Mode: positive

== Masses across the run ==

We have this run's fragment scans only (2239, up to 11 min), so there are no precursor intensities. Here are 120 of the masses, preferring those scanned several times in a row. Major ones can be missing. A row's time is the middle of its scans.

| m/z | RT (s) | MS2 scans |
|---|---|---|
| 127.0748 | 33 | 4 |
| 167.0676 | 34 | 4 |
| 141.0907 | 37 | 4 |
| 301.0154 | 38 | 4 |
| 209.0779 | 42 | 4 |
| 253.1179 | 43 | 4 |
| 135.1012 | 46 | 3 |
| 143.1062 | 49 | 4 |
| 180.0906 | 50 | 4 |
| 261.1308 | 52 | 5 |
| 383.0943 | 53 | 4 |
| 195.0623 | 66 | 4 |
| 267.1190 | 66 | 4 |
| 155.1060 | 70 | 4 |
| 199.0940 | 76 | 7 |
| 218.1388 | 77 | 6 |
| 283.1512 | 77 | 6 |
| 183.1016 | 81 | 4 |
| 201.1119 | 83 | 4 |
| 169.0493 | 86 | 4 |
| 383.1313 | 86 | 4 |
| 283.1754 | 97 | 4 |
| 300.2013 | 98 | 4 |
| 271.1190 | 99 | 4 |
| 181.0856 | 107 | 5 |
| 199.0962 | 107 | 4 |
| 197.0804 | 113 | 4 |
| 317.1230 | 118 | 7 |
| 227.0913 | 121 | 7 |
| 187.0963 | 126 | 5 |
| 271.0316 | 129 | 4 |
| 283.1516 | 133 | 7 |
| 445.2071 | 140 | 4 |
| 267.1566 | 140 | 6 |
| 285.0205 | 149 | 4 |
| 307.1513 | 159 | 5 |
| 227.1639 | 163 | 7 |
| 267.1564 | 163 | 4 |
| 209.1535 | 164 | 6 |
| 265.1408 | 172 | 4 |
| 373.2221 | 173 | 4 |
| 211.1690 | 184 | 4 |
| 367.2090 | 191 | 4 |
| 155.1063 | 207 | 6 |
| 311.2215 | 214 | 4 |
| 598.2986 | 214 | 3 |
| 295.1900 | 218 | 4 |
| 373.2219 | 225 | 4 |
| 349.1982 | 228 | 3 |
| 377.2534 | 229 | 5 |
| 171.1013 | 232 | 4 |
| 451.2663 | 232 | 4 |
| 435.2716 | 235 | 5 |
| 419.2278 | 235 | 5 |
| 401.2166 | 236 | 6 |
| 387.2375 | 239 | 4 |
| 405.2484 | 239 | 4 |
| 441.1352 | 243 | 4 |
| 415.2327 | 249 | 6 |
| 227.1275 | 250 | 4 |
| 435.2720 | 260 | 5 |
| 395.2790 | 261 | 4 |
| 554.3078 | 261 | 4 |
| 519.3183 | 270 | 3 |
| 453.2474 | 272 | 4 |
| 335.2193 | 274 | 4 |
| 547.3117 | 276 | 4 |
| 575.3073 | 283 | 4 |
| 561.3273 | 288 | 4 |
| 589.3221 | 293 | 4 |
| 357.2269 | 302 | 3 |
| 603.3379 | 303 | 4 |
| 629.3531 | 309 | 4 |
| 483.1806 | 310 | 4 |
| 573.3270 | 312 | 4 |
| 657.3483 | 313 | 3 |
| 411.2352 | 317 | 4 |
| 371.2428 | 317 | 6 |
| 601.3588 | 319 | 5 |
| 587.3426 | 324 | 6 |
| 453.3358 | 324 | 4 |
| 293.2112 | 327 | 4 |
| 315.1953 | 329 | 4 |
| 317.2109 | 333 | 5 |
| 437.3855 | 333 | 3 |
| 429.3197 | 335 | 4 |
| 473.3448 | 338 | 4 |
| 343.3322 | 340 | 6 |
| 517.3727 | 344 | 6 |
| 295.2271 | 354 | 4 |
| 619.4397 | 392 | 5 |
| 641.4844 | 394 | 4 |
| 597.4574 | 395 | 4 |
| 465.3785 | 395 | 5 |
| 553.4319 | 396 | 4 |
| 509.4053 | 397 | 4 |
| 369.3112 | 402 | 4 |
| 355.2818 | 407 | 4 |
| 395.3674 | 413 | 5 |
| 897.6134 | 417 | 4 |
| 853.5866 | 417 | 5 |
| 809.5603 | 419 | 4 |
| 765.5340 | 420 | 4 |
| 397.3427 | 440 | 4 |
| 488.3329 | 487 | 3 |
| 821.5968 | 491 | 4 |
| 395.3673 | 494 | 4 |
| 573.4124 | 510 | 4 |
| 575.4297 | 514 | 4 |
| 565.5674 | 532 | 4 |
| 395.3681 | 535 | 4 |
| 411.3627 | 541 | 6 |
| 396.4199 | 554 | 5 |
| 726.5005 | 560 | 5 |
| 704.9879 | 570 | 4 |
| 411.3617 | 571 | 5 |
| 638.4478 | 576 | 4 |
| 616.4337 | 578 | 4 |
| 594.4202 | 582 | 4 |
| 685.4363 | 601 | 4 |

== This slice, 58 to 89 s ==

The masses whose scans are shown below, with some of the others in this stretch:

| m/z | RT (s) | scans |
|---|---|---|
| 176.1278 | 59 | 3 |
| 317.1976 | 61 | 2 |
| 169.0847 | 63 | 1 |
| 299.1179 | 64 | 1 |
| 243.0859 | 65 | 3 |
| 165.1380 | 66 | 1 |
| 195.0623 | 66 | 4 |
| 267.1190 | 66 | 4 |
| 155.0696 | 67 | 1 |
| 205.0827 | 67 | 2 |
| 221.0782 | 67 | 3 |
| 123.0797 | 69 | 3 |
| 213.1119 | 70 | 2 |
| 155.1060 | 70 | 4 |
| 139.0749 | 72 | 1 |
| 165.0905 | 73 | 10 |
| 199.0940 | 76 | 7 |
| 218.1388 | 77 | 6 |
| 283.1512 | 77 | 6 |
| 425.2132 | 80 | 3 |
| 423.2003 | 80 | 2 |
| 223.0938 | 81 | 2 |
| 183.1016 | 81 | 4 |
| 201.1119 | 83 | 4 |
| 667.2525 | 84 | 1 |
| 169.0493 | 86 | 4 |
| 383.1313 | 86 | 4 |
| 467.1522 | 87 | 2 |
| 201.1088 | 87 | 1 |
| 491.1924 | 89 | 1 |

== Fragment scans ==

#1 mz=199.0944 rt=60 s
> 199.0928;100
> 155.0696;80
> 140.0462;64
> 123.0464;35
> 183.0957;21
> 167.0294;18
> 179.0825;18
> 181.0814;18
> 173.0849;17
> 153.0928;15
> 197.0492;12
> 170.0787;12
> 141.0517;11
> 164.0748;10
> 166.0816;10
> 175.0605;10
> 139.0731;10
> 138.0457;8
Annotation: Best ion formula, uncertain: C8H16NaO4+. Another ion of the same compound would help confirm this.

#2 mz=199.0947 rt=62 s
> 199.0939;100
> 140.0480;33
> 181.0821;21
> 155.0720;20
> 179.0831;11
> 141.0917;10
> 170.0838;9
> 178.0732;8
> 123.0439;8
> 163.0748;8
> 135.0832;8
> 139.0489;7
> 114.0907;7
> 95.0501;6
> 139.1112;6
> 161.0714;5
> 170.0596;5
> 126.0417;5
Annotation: Best ion formula, uncertain: C8H16NaO4+. Another ion of the same compound would help confirm this.

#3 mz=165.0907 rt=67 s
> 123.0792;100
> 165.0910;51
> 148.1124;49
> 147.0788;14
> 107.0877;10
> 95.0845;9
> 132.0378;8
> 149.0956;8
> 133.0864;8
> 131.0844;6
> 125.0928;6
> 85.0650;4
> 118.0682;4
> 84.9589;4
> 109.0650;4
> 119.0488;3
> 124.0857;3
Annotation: Likely formula C10H12O2 ([M+H]+, ion C10H13O2+). This scan alone may not settle the call.
Possible structures for C10H12O2 [M+H]+ (probability):
  0.04 (3,4-dimethylphenyl) acetate, CC(=O)Oc1ccc(C)c(C)c1
  0.03 2,5-Dimethylphenyl acetate, CC(=O)Oc1cc(C)ccc1C
  0.03 3,4-bis(ethenyl)hex-3-ene-2,5-dione, C=CC(C(C)=O)=C(C=C)C(C)=O
  0.90 not listed
Annotated peaks:
  85.0650 C5H9O+ (C5H4O lost)
  95.0845 C7H11+ (C3H2O2 lost)
  123.0792 C8H11O+ (C2H2O lost)
  165.0910 C10H13O2+ precursor

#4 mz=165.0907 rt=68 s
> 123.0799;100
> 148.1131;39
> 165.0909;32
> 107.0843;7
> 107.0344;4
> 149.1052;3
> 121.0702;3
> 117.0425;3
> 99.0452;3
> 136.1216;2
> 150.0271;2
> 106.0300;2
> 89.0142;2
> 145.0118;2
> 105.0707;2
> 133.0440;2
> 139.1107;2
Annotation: Likely formula C10H12O2 ([M+H]+, ion C10H13O2+).
Possible structures for C10H12O2 [M+H]+ (probability):
  0.05 (3,4-dimethylphenyl) acetate, CC(=O)Oc1ccc(C)c(C)c1
  0.04 2,5-Dimethylphenyl acetate, CC(=O)Oc1cc(C)ccc1C
  0.04 3,4-bis(ethenyl)hex-3-ene-2,5-dione, C=CC(C(C)=O)=C(C=C)C(C)=O
  0.87 not listed
Annotated peaks:
  107.0843 C8H11+ (C2H2O2 lost)
  123.0799 C8H11O+ (C2H2O lost)
  165.0909 C10H13O2+ precursor

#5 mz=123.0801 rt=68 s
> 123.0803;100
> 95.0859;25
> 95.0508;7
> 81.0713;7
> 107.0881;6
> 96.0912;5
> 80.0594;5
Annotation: Best ion formula, uncertain: C8H11O+.

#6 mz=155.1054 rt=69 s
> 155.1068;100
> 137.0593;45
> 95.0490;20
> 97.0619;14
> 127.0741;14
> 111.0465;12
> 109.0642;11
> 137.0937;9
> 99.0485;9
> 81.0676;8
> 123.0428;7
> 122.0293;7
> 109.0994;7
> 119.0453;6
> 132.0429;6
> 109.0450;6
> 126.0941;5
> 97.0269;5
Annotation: Mass differences fit H2O to 137.0937, C2H4 to 127.0741, CH2O2 to 109.0994, C2H6O to 109.0642. Low-mass fragments fit 109.0642 C7H9O+, 95.0490 C6H7O+.

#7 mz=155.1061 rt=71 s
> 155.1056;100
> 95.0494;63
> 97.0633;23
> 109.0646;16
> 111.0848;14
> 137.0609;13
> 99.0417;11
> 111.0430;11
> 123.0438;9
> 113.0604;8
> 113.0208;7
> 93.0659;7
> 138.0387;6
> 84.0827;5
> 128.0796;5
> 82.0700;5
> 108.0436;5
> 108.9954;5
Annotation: Ion formula C9H15O2+; adduct and structure open. This scan alone may not settle the call.

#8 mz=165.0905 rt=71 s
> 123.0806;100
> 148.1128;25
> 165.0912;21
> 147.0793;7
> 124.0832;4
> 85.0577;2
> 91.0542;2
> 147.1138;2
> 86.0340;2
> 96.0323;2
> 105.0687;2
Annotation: Ion formula C10H13O2+; adduct and structure open. This scan alone may not settle the call.
Annotated peaks:
  123.0806 C8H11O+ (C2H2O lost)
  147.0793 C10H11O+ (H2O lost)
  165.0912 C10H13O2+ precursor

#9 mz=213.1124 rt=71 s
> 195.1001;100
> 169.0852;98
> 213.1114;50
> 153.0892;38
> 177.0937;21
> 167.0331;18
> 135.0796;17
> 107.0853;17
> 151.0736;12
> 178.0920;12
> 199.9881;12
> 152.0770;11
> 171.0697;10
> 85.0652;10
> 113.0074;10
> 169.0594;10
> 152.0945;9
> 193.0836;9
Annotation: Best ion formula, uncertain: C11H17O4+.
Possible structures for C11H16O4 [M+H]+ (probability):
  0.05 Gulypyrone A, COc1cc(=O)oc(C(C)C(C)O)c1C
  0.04 Felinone A, CC1CC2=C(CO1)C(=O)C(C)(O)C(O)C2
  0.03 Germicidin O, Cc1c(C(C)C(C)O)oc(=O)c(C)c1O
  0.88 not listed
Annotated peaks:
  85.0652 C5H9O+
  107.0853 C8H11+
  135.0796 C9H11O+ (C2H6O3 lost)
  169.0852 C9H13O3+ (C2H4O lost)
  195.1001 C11H15O3+ (H2O lost)
  213.1114 C11H17O4+ precursor

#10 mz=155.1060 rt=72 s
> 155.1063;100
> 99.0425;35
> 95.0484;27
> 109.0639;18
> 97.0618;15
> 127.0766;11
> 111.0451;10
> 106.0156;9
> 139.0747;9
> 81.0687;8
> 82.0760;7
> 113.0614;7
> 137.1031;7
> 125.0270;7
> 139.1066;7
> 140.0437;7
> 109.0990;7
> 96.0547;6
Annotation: Best ion formula, uncertain: C9H15O2+. This scan alone may not settle the call.

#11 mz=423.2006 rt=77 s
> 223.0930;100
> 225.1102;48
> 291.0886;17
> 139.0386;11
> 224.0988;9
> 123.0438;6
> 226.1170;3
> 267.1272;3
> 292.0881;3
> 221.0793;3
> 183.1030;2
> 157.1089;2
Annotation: Low-mass fragments fit 139.0386 C7H7O3+, 123.0438 C7H7O2+.

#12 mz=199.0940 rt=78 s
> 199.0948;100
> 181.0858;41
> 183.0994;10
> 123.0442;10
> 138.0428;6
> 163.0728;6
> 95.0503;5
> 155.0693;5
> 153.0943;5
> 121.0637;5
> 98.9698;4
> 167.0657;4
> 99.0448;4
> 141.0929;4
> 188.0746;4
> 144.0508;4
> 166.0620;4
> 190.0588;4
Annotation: Best ion formula, uncertain: C8H16NaO4+.

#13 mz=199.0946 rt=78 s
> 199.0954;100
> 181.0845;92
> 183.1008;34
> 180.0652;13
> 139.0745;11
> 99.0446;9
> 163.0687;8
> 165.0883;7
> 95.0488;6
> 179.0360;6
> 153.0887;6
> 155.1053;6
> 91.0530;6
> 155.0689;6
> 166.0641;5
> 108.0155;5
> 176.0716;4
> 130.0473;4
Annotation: Mass differences fit H2O to 181.0845. Low-mass fragments fit 95.0488 C6H7O+.

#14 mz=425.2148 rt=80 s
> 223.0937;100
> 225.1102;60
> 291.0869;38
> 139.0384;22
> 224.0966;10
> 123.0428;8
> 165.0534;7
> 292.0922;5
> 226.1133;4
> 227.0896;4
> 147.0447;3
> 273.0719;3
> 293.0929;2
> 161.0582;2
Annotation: Best ion formula, uncertain: C20H34NaO8+. This scan alone may not settle the call.
Annotated peaks:
  123.0428 C7H7O2+
  139.0384 C7H7O3+
  165.0534 C9H9O3+
  223.0937 C10H16NaO4+

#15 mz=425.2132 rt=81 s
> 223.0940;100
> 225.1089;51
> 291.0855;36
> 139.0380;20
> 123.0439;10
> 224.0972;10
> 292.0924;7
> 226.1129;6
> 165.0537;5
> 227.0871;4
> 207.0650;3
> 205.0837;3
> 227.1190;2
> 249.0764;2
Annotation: Best ion formula, uncertain: C20H34NaO8+. This scan alone may not settle the call.
Annotated peaks:
  123.0439 C7H7O2+
  139.0380 C7H7O3+
  165.0537 C9H9O3+
  223.0940 C10H16NaO4+
  225.1089 C10H18NaO4+

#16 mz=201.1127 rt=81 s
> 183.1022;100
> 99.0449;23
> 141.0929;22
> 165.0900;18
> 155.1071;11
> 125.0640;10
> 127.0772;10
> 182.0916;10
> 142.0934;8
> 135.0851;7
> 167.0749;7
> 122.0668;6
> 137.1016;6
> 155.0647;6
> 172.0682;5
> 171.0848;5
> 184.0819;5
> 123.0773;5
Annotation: Ion formula C10H17O4+; adduct and structure open. This scan alone may not settle the call.

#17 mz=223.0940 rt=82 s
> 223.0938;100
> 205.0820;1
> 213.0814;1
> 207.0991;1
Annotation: Ion formula C10H16NaO4+; adduct and structure open.

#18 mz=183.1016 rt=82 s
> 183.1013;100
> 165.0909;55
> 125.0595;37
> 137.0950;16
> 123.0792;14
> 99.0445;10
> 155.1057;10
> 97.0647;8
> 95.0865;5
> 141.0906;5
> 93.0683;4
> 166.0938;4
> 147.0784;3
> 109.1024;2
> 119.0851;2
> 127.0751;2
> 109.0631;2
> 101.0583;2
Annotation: Ion formula C10H15O3+; adduct and structure open.
Annotated peaks:
  97.0647 C6H9O+ (C4H6O2 lost)
  99.0445 C5H7O2+ (C5H8O lost)
  119.0851 C9H11+ (CH2O2 + H2O lost)
  123.0792 C8H11O+ (C2H4O2 lost)
  125.0595 C7H9O2+ (C3H6O lost)
  127.0751 C7H11O2+ (C3H4O lost)
  137.0950 C9H13O+ (CH2O2 lost)
  141.0906 C8H13O2+ (C2H2O lost)
  155.1057 C9H15O2+ (CO lost)
  165.0909 C10H13O2+ (H2O lost)
  183.1013 C10H15O3+ precursor

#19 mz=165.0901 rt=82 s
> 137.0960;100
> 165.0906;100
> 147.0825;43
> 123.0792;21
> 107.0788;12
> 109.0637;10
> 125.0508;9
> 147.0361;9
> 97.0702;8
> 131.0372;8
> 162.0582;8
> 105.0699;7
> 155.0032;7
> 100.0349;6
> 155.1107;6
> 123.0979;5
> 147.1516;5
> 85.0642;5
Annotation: Mass differences fit CO to 137.0960, C2H2O to 123.0792. Low-mass fragments fit 137.0960 C9H13O+, 105.0699 C8H9+.

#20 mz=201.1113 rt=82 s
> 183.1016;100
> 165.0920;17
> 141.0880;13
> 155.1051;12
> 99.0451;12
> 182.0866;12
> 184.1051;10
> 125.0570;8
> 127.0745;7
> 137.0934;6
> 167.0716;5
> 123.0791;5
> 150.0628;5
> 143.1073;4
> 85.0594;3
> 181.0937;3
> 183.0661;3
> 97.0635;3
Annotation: Likely formula C10H16O4 ([M+H]+, ion C10H17O4+). This scan alone may not settle the call.
Annotated peaks:
  123.0791 C8H11O+ (C2H6O3 lost)
  127.0745 C7H11O2+ (C3H6O2 lost)
  183.1016 C10H15O3+ (H2O lost)

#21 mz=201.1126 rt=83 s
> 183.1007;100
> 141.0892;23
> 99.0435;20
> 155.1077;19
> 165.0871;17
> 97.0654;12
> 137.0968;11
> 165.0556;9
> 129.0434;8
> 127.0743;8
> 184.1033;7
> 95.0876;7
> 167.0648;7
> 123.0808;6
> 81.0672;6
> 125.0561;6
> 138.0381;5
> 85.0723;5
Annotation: Best ion formula, uncertain: C10H17O4+.
Annotated peaks:
  97.0654 C6H9O+
  99.0435 C5H7O2+
  123.0808 C8H11O+ (C2H6O3 lost)
  127.0743 C7H11O2+ (C3H6O2 lost)
  183.1007 C10H15O3+ (H2O lost)

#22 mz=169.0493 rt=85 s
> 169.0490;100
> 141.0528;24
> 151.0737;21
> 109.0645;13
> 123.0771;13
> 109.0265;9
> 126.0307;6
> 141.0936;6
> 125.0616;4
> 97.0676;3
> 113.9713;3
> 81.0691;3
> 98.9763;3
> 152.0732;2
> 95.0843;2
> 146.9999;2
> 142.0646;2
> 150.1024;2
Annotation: Best ion formula, uncertain: C8H9O4+.

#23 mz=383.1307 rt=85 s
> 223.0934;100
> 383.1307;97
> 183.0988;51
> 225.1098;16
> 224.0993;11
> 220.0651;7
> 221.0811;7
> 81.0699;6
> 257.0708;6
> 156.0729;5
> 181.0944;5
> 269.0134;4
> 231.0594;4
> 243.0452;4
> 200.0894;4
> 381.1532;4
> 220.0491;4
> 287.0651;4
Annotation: Best ion formula, uncertain: C16H24NaO9+.
Annotated peaks:
  81.0699 C6H9+
  183.0988 C8H16NaO3+
  221.0811 C12H13O4+
  223.0934 C10H16NaO4+
  225.1098 C10H18NaO4+
  383.1307 C16H24NaO9+ precursor

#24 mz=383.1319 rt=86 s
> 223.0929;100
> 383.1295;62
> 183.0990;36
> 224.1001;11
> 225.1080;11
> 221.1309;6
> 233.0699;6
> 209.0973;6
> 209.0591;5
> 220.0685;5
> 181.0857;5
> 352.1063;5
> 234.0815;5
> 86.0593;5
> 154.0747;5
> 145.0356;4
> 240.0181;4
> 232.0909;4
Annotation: Best ion formula, uncertain: C16H24NaO9+. This scan alone may not settle the call.
Possible structures for C16H24O9 [M+Na]+ (probability):
  0.10 Deoxyloganic acid (Not validated), CC1CCC2C(C(=O)O)=COC(OC3OC(CO)C(O)C(O)C3O)C12
  0.90 not listed
Annotated peaks:
  181.0857 C10H13O3+
  183.0990 C8H16NaO3+
  209.0591 C14H9O2+
  223.0929 C10H16NaO4+
  383.1295 C16H24NaO9+ precursor

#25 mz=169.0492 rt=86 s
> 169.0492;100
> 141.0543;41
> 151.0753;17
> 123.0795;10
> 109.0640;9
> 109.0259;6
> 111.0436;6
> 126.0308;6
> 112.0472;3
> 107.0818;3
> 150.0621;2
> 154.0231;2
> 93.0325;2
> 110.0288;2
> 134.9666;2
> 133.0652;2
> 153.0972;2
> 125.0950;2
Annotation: Likely formula C8H8O4 ([M+H]+, ion C8H9O4+).
Annotated peaks:
  93.0325 C6H5O+ (C2H4O3 lost)
  111.0436 C6H7O2+ (C2H2O2 lost)
  126.0308 C6H6O3+•
  141.0543 C7H9O3+ (CO lost)
  169.0492 C8H9O4+ precursor

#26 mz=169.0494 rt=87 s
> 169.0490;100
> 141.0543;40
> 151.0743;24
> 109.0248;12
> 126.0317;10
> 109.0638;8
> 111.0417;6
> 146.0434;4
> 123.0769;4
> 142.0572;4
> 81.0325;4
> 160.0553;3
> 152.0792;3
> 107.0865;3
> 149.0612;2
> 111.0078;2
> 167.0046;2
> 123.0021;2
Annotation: Likely formula C8H8O4 ([M+H]+, ion C8H9O4+).
Possible structures for C8H8O4 [M+H]+ (probability):
  0.11 2,6-Dimethoxyquinone, COC1=CC(=O)C=C(OC)C1=O
  0.11 3-methoxy-6-methylcyclohex-5-ene-1,2,4-trione, COC1C(=O)C=C(C)C(=O)C1=O
  0.06 3-hydroxy-4-methoxy-6-oxocyclohexa-2,4-diene-1-carbaldehyde, COC1=CC(=O)C(C=O)C=C1O
  0.72 not listed
Annotated peaks:
  81.0325 C5H5O+ (C3H4O3 lost)
  111.0078 C5H3O3+ (C3H6O lost)
  126.0317 C6H6O3+•
  141.0543 C7H9O3+ (CO lost)
  169.0490 C8H9O4+ precursor

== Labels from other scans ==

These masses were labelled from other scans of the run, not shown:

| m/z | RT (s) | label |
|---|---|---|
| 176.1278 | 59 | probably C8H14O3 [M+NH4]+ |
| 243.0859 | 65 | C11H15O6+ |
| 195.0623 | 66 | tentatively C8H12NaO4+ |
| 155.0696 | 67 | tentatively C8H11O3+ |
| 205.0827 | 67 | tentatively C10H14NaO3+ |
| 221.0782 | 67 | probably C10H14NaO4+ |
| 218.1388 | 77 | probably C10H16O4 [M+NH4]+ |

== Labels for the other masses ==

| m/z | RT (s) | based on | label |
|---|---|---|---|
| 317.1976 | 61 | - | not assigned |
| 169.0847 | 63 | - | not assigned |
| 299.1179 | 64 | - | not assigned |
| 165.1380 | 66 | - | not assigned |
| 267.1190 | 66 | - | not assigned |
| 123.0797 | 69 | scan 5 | tentatively C8H11O+ |
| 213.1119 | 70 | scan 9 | tentatively C11H17O4+ |
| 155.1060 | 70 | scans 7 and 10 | probably C9H15O2+ |
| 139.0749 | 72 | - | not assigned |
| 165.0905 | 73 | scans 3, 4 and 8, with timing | probably [M+H-2H2O]+ of the molecule that gives 218.1388 (C10H16O4) |
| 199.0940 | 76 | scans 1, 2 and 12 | tentatively C8H16NaO4+ |
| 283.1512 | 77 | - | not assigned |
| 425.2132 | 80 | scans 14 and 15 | tentatively C20H34NaO8+ |
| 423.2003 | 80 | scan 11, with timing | probably [2M+Na]+ of the molecule that gives 218.1388 (C10H16O4) |
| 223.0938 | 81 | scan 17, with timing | probably [M+Na]+ of the molecule that gives 201.1119 (C10H16O4) |
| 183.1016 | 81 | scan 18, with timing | probably [M+H-H2O]+ of the molecule that gives 201.1119 (C10H16O4) |
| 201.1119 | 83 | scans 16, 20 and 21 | probably C10H16O4 [M+H]+ |
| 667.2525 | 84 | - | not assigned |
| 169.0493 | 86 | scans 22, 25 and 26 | probably C8H8O4 [M+H]+ |
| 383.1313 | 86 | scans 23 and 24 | tentatively C16H24NaO9+ |
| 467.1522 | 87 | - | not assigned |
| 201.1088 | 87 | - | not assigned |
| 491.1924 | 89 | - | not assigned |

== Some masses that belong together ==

- At 77 s, 3 masses probably come from one molecule, C10H16O4: 218.1388 [M+NH4]+, 165.0905 [M+H-2H2O]+ and 423.2003 [2M+Na]+.
- At 83 s, 3 masses probably come from one molecule, C10H16O4: 201.1119 [M+H]+, 223.0938 [M+Na]+ and 183.1016 [M+H-H2O]+.